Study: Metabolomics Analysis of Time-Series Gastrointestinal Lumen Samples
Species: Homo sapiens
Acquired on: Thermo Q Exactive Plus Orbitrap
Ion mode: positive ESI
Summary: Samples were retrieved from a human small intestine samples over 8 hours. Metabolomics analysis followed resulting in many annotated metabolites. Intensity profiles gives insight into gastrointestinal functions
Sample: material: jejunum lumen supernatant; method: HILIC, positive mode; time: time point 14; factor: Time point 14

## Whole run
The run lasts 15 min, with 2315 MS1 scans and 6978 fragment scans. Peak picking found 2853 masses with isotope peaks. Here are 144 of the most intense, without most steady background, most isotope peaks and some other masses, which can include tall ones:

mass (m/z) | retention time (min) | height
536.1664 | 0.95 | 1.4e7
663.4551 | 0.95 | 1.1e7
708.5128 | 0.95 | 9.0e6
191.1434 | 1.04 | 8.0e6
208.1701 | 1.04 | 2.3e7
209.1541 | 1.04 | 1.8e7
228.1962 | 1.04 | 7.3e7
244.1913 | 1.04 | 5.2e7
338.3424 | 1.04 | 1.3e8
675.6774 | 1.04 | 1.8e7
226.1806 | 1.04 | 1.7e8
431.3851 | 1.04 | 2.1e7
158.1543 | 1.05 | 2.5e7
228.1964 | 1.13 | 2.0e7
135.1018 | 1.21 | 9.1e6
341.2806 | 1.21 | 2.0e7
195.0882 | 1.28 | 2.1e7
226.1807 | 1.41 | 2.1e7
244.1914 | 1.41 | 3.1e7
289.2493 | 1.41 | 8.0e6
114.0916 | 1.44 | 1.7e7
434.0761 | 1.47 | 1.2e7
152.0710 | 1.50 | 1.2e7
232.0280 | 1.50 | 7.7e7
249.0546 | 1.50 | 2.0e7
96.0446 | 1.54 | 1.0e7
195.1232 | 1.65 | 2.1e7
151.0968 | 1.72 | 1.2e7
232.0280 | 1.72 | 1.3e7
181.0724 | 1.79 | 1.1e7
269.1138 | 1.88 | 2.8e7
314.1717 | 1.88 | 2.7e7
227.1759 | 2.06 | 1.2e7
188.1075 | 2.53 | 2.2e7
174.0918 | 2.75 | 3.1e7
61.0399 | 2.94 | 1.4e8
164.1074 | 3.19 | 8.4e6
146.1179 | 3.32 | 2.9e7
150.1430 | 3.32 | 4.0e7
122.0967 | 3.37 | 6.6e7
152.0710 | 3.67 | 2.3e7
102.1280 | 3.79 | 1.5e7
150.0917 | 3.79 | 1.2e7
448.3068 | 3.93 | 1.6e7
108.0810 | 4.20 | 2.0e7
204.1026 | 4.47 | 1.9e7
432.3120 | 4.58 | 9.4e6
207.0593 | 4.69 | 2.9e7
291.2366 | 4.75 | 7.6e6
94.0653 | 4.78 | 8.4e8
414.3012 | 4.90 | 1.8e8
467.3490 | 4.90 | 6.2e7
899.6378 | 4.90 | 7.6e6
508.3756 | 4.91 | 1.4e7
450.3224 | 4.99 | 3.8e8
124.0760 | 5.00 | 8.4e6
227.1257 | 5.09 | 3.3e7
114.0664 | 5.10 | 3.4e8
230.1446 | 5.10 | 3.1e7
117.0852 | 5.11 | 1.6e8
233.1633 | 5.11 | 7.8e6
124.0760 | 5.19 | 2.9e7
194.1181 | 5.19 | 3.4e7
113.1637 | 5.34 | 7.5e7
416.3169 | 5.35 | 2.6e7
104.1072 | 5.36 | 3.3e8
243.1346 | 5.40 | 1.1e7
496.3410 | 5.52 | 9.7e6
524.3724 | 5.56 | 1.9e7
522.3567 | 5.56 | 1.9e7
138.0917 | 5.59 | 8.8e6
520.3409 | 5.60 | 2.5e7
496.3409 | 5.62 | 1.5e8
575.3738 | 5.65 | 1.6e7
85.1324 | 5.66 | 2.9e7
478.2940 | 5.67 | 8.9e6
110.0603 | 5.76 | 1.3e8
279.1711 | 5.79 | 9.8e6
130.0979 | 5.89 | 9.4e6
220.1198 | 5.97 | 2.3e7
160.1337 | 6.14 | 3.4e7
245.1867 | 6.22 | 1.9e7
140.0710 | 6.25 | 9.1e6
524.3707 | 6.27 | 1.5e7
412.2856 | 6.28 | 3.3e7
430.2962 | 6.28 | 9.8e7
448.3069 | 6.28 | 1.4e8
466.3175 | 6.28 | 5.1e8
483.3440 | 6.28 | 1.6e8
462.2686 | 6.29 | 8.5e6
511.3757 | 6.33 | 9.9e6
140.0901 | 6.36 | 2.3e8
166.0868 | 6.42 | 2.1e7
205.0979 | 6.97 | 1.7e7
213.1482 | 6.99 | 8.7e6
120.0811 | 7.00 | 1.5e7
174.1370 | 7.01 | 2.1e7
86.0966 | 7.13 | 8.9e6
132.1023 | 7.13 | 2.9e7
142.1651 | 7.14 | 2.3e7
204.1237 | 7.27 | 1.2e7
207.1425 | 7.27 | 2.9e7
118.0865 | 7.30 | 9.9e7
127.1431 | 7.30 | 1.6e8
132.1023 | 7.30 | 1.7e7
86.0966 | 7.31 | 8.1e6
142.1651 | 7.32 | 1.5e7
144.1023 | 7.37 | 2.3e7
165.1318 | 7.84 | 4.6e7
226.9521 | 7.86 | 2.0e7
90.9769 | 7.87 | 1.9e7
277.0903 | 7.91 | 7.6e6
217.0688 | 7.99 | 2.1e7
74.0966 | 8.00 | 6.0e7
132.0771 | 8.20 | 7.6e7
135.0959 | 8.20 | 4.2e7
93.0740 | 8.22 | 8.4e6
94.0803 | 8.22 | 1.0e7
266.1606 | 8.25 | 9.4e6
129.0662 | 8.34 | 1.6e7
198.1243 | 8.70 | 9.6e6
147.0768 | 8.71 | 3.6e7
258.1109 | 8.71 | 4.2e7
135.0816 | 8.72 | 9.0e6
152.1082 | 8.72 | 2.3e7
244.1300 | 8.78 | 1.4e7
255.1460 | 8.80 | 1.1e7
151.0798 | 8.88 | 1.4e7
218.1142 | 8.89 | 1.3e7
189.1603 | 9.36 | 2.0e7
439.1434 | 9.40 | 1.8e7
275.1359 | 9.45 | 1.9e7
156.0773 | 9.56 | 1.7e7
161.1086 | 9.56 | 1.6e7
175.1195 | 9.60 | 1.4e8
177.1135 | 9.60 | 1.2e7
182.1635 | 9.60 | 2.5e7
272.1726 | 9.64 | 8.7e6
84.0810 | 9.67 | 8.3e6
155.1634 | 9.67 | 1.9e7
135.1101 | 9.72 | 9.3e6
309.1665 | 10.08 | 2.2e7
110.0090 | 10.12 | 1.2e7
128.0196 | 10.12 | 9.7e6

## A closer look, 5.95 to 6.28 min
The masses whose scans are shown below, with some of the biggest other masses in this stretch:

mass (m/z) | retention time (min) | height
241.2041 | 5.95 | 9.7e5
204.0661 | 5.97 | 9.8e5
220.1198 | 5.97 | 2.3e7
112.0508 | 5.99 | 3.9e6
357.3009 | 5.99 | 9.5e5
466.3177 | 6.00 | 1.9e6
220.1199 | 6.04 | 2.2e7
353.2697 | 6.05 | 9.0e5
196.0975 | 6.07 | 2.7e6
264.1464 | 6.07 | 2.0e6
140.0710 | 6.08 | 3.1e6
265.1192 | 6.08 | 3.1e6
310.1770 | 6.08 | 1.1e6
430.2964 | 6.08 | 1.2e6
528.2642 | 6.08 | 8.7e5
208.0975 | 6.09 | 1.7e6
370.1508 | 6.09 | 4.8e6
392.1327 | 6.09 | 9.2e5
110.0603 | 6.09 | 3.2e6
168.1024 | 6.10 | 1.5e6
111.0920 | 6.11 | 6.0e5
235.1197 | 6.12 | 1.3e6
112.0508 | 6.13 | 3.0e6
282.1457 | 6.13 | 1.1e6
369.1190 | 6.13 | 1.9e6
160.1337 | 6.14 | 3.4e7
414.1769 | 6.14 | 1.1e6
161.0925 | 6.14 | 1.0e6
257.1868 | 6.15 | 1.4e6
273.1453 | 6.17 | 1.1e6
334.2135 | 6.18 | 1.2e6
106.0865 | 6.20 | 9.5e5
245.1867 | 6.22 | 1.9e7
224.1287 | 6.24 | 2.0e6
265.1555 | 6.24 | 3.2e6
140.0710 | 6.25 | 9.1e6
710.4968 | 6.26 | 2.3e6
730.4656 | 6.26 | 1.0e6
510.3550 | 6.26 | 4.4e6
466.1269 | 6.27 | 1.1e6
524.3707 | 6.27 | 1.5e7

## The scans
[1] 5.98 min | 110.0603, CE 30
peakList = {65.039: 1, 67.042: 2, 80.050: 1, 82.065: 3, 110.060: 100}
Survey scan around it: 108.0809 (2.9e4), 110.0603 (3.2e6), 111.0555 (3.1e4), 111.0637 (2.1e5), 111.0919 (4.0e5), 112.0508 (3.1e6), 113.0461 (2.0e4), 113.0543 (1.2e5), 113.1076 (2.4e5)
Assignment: Ion C6H8NO+, likely [M+H]+ of C6H7NO; structure open.
Possible structures for C6H7NO [M+H]+ (probability):
  Cn1cccc1C=O, p=0.43
  3-Hydroxy-2-methylpyridine, Cc1ncccc1O, p=0.10
  6-Methyl-3-hydroxypyridine, Cc1ccc(O)cn1, p=0.03
  other, p=0.44
Peak formulas, by exact mass:
  65.039: C5H5+
  80.050: C5H6N+
  82.065: C5H8N+
  110.060: C6H8NO+ (precursor)

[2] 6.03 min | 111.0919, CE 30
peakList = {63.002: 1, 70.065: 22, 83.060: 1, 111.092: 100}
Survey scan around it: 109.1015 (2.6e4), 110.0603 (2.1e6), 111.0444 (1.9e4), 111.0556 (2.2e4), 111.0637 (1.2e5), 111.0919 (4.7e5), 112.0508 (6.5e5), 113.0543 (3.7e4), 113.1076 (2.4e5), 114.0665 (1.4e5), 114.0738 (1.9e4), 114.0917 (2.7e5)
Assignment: Ion formula C6H11N2+; adduct and structure open.
Peak formulas, by exact mass:
  70.065: C4H8N+
  83.060: C4H7N2+
  111.092: C6H11N2+ (precursor)

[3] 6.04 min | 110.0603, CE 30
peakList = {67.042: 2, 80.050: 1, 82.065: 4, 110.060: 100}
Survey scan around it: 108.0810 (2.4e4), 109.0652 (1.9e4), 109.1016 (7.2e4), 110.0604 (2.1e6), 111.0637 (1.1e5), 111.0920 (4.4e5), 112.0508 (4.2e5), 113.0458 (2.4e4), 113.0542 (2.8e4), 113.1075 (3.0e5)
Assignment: Ion C6H8NO+, likely [M+H]+ of C6H7NO; structure open.
Possible structures for C6H7NO [M+H]+ (probability):
  Cn1cccc1C=O, p=0.25
  3-Hydroxy-2-methylpyridine, Cc1ncccc1O, p=0.10
  6-Methyl-3-hydroxypyridine, Cc1ccc(O)cn1, p=0.03
  other, p=0.62
Peak formulas, by exact mass:
  80.050: C5H6N+
  82.065: C5H8N+
  110.060: C6H8NO+ (precursor)

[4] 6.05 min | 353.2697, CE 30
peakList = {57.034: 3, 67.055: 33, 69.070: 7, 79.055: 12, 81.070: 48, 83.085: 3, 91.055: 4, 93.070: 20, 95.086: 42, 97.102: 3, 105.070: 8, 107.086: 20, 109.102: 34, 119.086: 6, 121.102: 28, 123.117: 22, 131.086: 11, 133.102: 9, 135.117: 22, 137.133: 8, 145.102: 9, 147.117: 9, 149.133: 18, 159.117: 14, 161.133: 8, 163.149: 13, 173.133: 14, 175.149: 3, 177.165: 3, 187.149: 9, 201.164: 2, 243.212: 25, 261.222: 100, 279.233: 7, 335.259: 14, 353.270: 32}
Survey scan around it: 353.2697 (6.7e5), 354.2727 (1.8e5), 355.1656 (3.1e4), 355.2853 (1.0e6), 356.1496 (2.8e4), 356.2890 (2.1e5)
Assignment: Ion formula C21H37O4+; adduct and structure open. Likely class: Fatty Acyls.
Peak formulas, by exact mass:
  67.055: C5H7+
  69.070: C5H9+
  79.055: C6H7+
  81.070: C6H9+
  93.070: C7H9+
  95.086: C7H11+
  105.070: C8H9+
  107.086: C8H11+
  109.102: C8H13+
  119.086: C9H11+
  121.102: C9H13+
  123.117: C9H15+
  131.086: C10H11+
  133.102: C10H13+
  135.117: C10H15+
  137.133: C10H17+
  145.102: C11H13+
  147.117: C11H15+
  149.133: C11H17+
  159.117: C12H15+
  161.133: C12H17+
  163.149: C12H19+
  173.133: C13H17+
  187.149: C14H19+
  243.212: C18H27+
  261.222: C18H29O+
  279.233: C18H31O2+
  335.259: C21H35O3+
  353.270: C21H37O4+ (precursor)

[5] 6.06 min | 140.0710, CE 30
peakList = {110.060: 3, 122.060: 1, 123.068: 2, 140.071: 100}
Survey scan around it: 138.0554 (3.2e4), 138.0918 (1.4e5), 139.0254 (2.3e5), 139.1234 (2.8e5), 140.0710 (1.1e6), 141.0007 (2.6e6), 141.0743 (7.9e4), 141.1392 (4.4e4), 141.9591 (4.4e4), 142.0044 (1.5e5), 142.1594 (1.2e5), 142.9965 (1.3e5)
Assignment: Ion C7H10NO2+, likely [M+H]+ of C7H9NO2; structure open. Likely class: Pyridines and derivatives.
Peak formulas, by exact mass:
  110.060: C6H8NO+
  122.060: C7H8NO+
  123.068: C7H9NO+•
  140.071: C7H10NO2+ (precursor)

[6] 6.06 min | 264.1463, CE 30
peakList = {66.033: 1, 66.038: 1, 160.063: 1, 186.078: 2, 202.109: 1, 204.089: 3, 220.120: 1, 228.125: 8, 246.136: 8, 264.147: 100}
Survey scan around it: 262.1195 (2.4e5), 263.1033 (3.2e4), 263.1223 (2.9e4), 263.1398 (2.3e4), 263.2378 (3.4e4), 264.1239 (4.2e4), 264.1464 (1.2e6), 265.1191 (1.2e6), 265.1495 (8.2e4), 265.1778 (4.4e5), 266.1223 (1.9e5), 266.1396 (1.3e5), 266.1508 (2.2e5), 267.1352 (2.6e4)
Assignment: Formula C12H17N5O2 ([M+H]+), rings plus double bonds: 7. No structure assigned.
Peak formulas, by exact mass:
  66.033: C4H4N+
  160.063: C7H6N5+
  186.078: C9H8N5+
  202.109: C10H12N5+
  204.089: C9H10N5O+
  220.120: C10H14N5O+
  228.125: C12H14N5+
  246.136: C12H16N5O+
  264.147: C12H18N5O2+ (precursor)

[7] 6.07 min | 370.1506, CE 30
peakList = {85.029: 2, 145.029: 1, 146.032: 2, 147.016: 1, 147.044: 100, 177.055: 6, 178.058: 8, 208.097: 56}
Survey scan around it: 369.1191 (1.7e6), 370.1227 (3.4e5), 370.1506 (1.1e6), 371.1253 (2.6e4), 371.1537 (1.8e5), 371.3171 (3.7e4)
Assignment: Ion formula C17H24NO8+; adduct and structure open.
Peak formulas, by exact mass:
  147.044: C9H7O2+
  177.055: C10H9O3+
  208.097: C11H14NO3+

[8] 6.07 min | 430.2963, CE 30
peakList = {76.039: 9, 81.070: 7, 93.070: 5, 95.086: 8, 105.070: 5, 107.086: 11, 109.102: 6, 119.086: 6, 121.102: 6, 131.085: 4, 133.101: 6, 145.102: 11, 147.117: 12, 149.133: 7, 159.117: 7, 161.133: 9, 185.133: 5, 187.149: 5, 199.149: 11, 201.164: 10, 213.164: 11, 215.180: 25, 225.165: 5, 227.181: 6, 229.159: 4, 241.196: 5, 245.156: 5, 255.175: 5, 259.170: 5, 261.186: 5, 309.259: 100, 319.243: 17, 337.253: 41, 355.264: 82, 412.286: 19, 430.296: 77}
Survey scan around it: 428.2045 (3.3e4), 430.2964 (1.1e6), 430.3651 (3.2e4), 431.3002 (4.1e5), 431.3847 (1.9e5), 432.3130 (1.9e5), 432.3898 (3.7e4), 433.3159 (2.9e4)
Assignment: Ion formula C26H40NO4+; adduct and structure open. Likely class: Steroids and steroid derivatives.
Peak formulas, by exact mass:
  76.039: C2H6NO2+
  81.070: C6H9+
  93.070: C7H9+
  95.086: C7H11+
  105.070: C8H9+
  107.086: C8H11+
  109.102: C8H13+
  119.086: C9H11+
  121.102: C9H13+
  131.085: C10H11+
  133.101: C10H13+
  145.102: C11H13+
  147.117: C11H15+
  149.133: C11H17+
  159.117: C12H15+
  161.133: C12H17+
  185.133: C14H17+
  187.149: C14H19+
  199.149: C15H19+
  201.164: C15H21+
  213.164: C16H21+
  215.180: C16H23+
  225.165: C17H21+
  227.181: C17H23+
  229.159: C16H21O+
  241.196: C18H25+
  255.175: C18H23O+
  259.170: C17H23O2+
  261.186: C17H25O2+
  309.259: C23H33+
  319.243: C24H31+
  337.253: C24H33O+
  355.264: C24H35O2+
  412.286: C26H38NO3+
  430.296: C26H40NO4+ (precursor)

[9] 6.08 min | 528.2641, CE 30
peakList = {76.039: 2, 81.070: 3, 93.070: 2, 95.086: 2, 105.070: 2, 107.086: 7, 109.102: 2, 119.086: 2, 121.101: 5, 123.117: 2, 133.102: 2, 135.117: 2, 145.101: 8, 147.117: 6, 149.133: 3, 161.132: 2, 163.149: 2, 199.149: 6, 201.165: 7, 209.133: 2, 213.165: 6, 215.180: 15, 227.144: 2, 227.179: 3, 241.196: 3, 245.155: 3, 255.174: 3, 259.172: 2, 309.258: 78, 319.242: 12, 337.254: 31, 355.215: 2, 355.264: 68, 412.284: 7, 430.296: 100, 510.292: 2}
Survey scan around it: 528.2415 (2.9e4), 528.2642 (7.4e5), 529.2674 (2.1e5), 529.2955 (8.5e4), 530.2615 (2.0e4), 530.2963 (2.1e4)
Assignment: Ion C26H42NO8S+, likely [M+H]+ of C26H41NO8S; structure open. Likely class: Steroids and steroid derivatives.
Possible structures for C26H41NO8S [M+H]+ (probability):
  CC(CCC(=O)NCC(=O)O)C1CCC2C3CCC4CC(OS(=O)(=O)O)CCC4(C)C3CC(=O)C12C (in silico), p=0.22
  other, p=0.78
Peak formulas, by exact mass:
  107.086: C8H11+
  121.101: C9H13+
  145.101: C11H13+
  147.117: C11H15+
  199.149: C15H19+
  201.165: C15H21+
  213.165: C16H21+
  215.180: C16H23+
  309.258: C23H33+
  319.242: C24H31+
  337.254: C24H33O+
  355.264: C24H35O2+
  430.296: C26H40NO4+

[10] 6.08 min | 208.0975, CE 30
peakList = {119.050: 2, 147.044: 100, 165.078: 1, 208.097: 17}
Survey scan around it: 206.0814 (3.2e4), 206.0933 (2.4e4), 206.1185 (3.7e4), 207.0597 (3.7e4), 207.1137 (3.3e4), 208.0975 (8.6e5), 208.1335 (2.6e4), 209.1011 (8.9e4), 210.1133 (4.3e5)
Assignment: Elutes with scan 7, which has this ion among its fragments, so it may be a piece formed before the scan. Without that clue: Ion formula C11H14NO3+; adduct and structure open. Likely class: Cinnamic acids and derivatives.
Peak formulas, by exact mass:
  147.044: C9H7O2+
  208.097: C11H14NO3+ (precursor)

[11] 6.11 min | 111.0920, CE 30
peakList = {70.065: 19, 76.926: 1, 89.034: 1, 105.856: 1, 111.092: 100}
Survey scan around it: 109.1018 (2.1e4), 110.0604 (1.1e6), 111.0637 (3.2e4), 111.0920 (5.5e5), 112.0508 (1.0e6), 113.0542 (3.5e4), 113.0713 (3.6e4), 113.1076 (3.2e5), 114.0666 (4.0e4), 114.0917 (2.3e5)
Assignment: Ion formula C6H11N2+; adduct and structure open.
Peak formulas, by exact mass:
  70.065: C4H8N+
  111.092: C6H11N2+ (precursor)

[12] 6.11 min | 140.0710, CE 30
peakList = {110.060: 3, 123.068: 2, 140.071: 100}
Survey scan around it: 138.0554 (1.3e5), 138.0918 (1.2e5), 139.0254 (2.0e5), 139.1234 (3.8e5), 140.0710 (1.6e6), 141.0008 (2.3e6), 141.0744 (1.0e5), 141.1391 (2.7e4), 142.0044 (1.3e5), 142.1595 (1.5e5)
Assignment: Ion formula C7H10NO2+; adduct and structure open.
Possible structures for C7H9NO2 [M+H]+ (probability):
  5-(hydroxymethyl)-1-methylpyridin-2-one, Cn1cc(CO)ccc1=O, p=0.12
  other, p=0.88
Peak formulas, by exact mass:
  110.060: C6H8NO+
  123.068: C7H9NO+•
  140.071: C7H10NO2+ (precursor)

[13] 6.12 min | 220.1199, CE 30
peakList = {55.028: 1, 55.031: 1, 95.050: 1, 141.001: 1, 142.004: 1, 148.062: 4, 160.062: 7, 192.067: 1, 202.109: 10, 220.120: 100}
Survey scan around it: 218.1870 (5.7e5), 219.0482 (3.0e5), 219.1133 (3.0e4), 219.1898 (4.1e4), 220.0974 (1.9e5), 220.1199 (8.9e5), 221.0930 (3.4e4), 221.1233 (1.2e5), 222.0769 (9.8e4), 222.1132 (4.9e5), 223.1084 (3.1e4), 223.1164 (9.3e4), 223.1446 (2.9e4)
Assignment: Ion formula C10H14N5O+; adduct and structure open. Likely class: Imidazopyrimidines.
Peak formulas, by exact mass:
  95.050: C6H7O+
  148.062: C6H6N5+
  160.062: C7H6N5+
  202.109: C10H12N5+
  220.120: C10H14N5O+ (precursor)

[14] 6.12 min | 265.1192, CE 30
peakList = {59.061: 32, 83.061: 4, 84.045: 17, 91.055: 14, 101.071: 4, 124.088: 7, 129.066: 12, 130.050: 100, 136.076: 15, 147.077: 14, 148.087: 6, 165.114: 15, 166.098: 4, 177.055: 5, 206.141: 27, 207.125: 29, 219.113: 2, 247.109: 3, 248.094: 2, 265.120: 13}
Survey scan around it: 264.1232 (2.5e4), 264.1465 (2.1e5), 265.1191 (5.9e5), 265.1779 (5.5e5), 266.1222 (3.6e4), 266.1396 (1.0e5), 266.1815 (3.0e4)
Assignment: Level 3: C13H16N2O4 | [M+H]+ | Phenylacetylglutamine or isomer | NC(=O)CCC(NC(=O)Cc1ccccc1)C(=O)O. Belongs to Carboxylic acids and derivatives.
Peak formulas, by exact mass:
  83.061: C4H7N2+
  84.045: C4H6NO+
  91.055: C7H7+
  101.071: C4H9N2O+
  129.066: C5H9N2O2+
  130.050: C5H8NO3+
  136.076: C8H10NO+
  147.077: C5H11N2O3+
  219.113: C12H15N2O2+
  247.109: C13H15N2O3+
  265.120: C13H17N2O4+ (precursor)

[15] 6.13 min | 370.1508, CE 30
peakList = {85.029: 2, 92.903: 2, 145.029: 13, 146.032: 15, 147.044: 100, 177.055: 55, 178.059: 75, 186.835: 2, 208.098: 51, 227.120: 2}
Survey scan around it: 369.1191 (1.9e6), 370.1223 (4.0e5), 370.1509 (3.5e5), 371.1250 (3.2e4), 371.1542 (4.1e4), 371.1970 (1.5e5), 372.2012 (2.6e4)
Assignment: Ion C17H24NO8+, likely [M+H]+ of C17H23NO8; structure open. A better scan would help confirm this. The spectrum may be mixed.
Possible structures for C17H23NO8 [M+H]+ (probability):
  O=C(C=Cc1ccc(O)cc1)NCCOC1OC(CO)C(O)C(O)C1O (in silico), p=0.13
  O=C(C=Cc1ccc(OC2OC(CO)C(O)C(O)C2O)cc1)NCCO (in silico), p=0.03
  other, p=0.84
Peak formulas, by exact mass:
  145.029: C9H5O2+
  147.044: C9H7O2+
  177.055: C10H9O3+
  208.098: C11H14NO3+

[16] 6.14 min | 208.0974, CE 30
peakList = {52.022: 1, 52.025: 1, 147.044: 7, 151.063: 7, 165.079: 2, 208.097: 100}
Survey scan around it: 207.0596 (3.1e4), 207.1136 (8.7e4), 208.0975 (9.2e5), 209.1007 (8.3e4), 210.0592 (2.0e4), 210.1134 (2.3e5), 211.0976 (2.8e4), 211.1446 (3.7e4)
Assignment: Elutes with scan 7, which has this ion among its fragments, so it may be a piece broken off in the ion source. Without that clue: Ion formula C11H14NO3+; adduct and structure open.
Peak formulas, by exact mass:
  147.044: C9H7O2+
  151.063: C8H9NO2+•
  165.079: C9H11NO2+•
  208.097: C11H14NO3+ (precursor)

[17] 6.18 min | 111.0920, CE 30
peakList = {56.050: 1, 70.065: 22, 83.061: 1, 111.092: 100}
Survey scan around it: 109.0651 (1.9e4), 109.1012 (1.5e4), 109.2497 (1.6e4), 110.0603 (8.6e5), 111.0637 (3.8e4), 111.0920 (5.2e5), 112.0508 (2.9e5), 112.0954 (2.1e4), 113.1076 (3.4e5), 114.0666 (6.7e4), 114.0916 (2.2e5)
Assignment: Ion formula C6H11N2+; adduct and structure open.
Peak formulas, by exact mass:
  70.065: C4H8N+
  111.092: C6H11N2+ (precursor)

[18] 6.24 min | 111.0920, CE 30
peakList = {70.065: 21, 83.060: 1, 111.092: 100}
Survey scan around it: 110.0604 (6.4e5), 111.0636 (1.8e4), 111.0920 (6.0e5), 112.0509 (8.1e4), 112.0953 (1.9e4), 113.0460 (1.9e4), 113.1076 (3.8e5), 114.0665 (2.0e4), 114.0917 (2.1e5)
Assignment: Ion formula C6H11N2+; adduct and structure open.
Peak formulas, by exact mass:
  70.065: C4H8N+
  83.060: C4H7N2+
  111.092: C6H11N2+ (precursor)

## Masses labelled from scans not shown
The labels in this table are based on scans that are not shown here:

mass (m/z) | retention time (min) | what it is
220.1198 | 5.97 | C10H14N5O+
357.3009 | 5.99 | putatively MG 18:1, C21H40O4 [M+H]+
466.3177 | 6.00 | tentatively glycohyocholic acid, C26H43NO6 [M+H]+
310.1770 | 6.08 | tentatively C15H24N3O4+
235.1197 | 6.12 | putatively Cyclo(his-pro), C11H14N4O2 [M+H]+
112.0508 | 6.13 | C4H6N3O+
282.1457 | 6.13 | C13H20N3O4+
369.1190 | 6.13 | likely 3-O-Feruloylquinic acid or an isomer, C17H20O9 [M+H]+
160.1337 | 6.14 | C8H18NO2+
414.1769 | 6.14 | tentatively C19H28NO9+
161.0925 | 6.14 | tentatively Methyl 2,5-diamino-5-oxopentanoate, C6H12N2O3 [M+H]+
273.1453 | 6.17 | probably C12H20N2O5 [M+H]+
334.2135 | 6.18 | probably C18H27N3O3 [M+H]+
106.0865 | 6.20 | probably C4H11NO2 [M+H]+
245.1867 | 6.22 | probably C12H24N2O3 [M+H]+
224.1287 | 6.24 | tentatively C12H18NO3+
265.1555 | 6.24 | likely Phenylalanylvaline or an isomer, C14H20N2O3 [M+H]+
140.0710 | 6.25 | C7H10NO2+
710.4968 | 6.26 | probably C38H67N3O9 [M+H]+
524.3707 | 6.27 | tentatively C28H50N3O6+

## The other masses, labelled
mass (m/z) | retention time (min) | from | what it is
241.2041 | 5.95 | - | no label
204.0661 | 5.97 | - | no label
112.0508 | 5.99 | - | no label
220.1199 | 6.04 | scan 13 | C10H14N5O+
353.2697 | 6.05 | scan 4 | C21H37O4+
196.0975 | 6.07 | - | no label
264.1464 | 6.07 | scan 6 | probably C12H17N5O2 [M+H]+
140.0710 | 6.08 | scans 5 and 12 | probably C7H9NO2 [M+H]+
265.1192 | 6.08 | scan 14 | tentatively Phenylacetylglutamine or an isomer, C13H16N2O4 [M+H]+
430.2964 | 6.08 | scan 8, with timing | C26H40NO4+, probably an in-source fragment of the molecule that gives 528.2642 (C26H41NO8S)
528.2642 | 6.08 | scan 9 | probably C26H41NO8S [M+H]+
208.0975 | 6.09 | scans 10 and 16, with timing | C11H14NO3+, probably an in-source fragment of the molecule that gives 370.1508 (C17H23NO8)
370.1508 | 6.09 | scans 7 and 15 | probably C17H23NO8 [M+H]+ (the spectrum may be mixed)
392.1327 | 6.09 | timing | probably [M+Na]+ of the molecule that gives 370.1508 (C17H23NO8)
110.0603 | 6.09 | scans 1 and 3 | probably C6H7NO [M+H]+
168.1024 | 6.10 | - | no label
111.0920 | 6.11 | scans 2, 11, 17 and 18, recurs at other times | C6H11N2+ (perhaps background, or a peak's tail)
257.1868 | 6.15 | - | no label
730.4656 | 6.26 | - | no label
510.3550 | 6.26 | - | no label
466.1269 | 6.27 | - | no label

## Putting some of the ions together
- At 6.08 min, 2 masses probably come from one molecule, C26H41NO8S: 528.2642 [M+H]+ and 430.2964 fragment.
- At 6.09 min, 3 masses probably come from one molecule, C17H23NO8: 370.1508 [M+H]+, 392.1327 [M+Na]+ and 208.0975 fragment.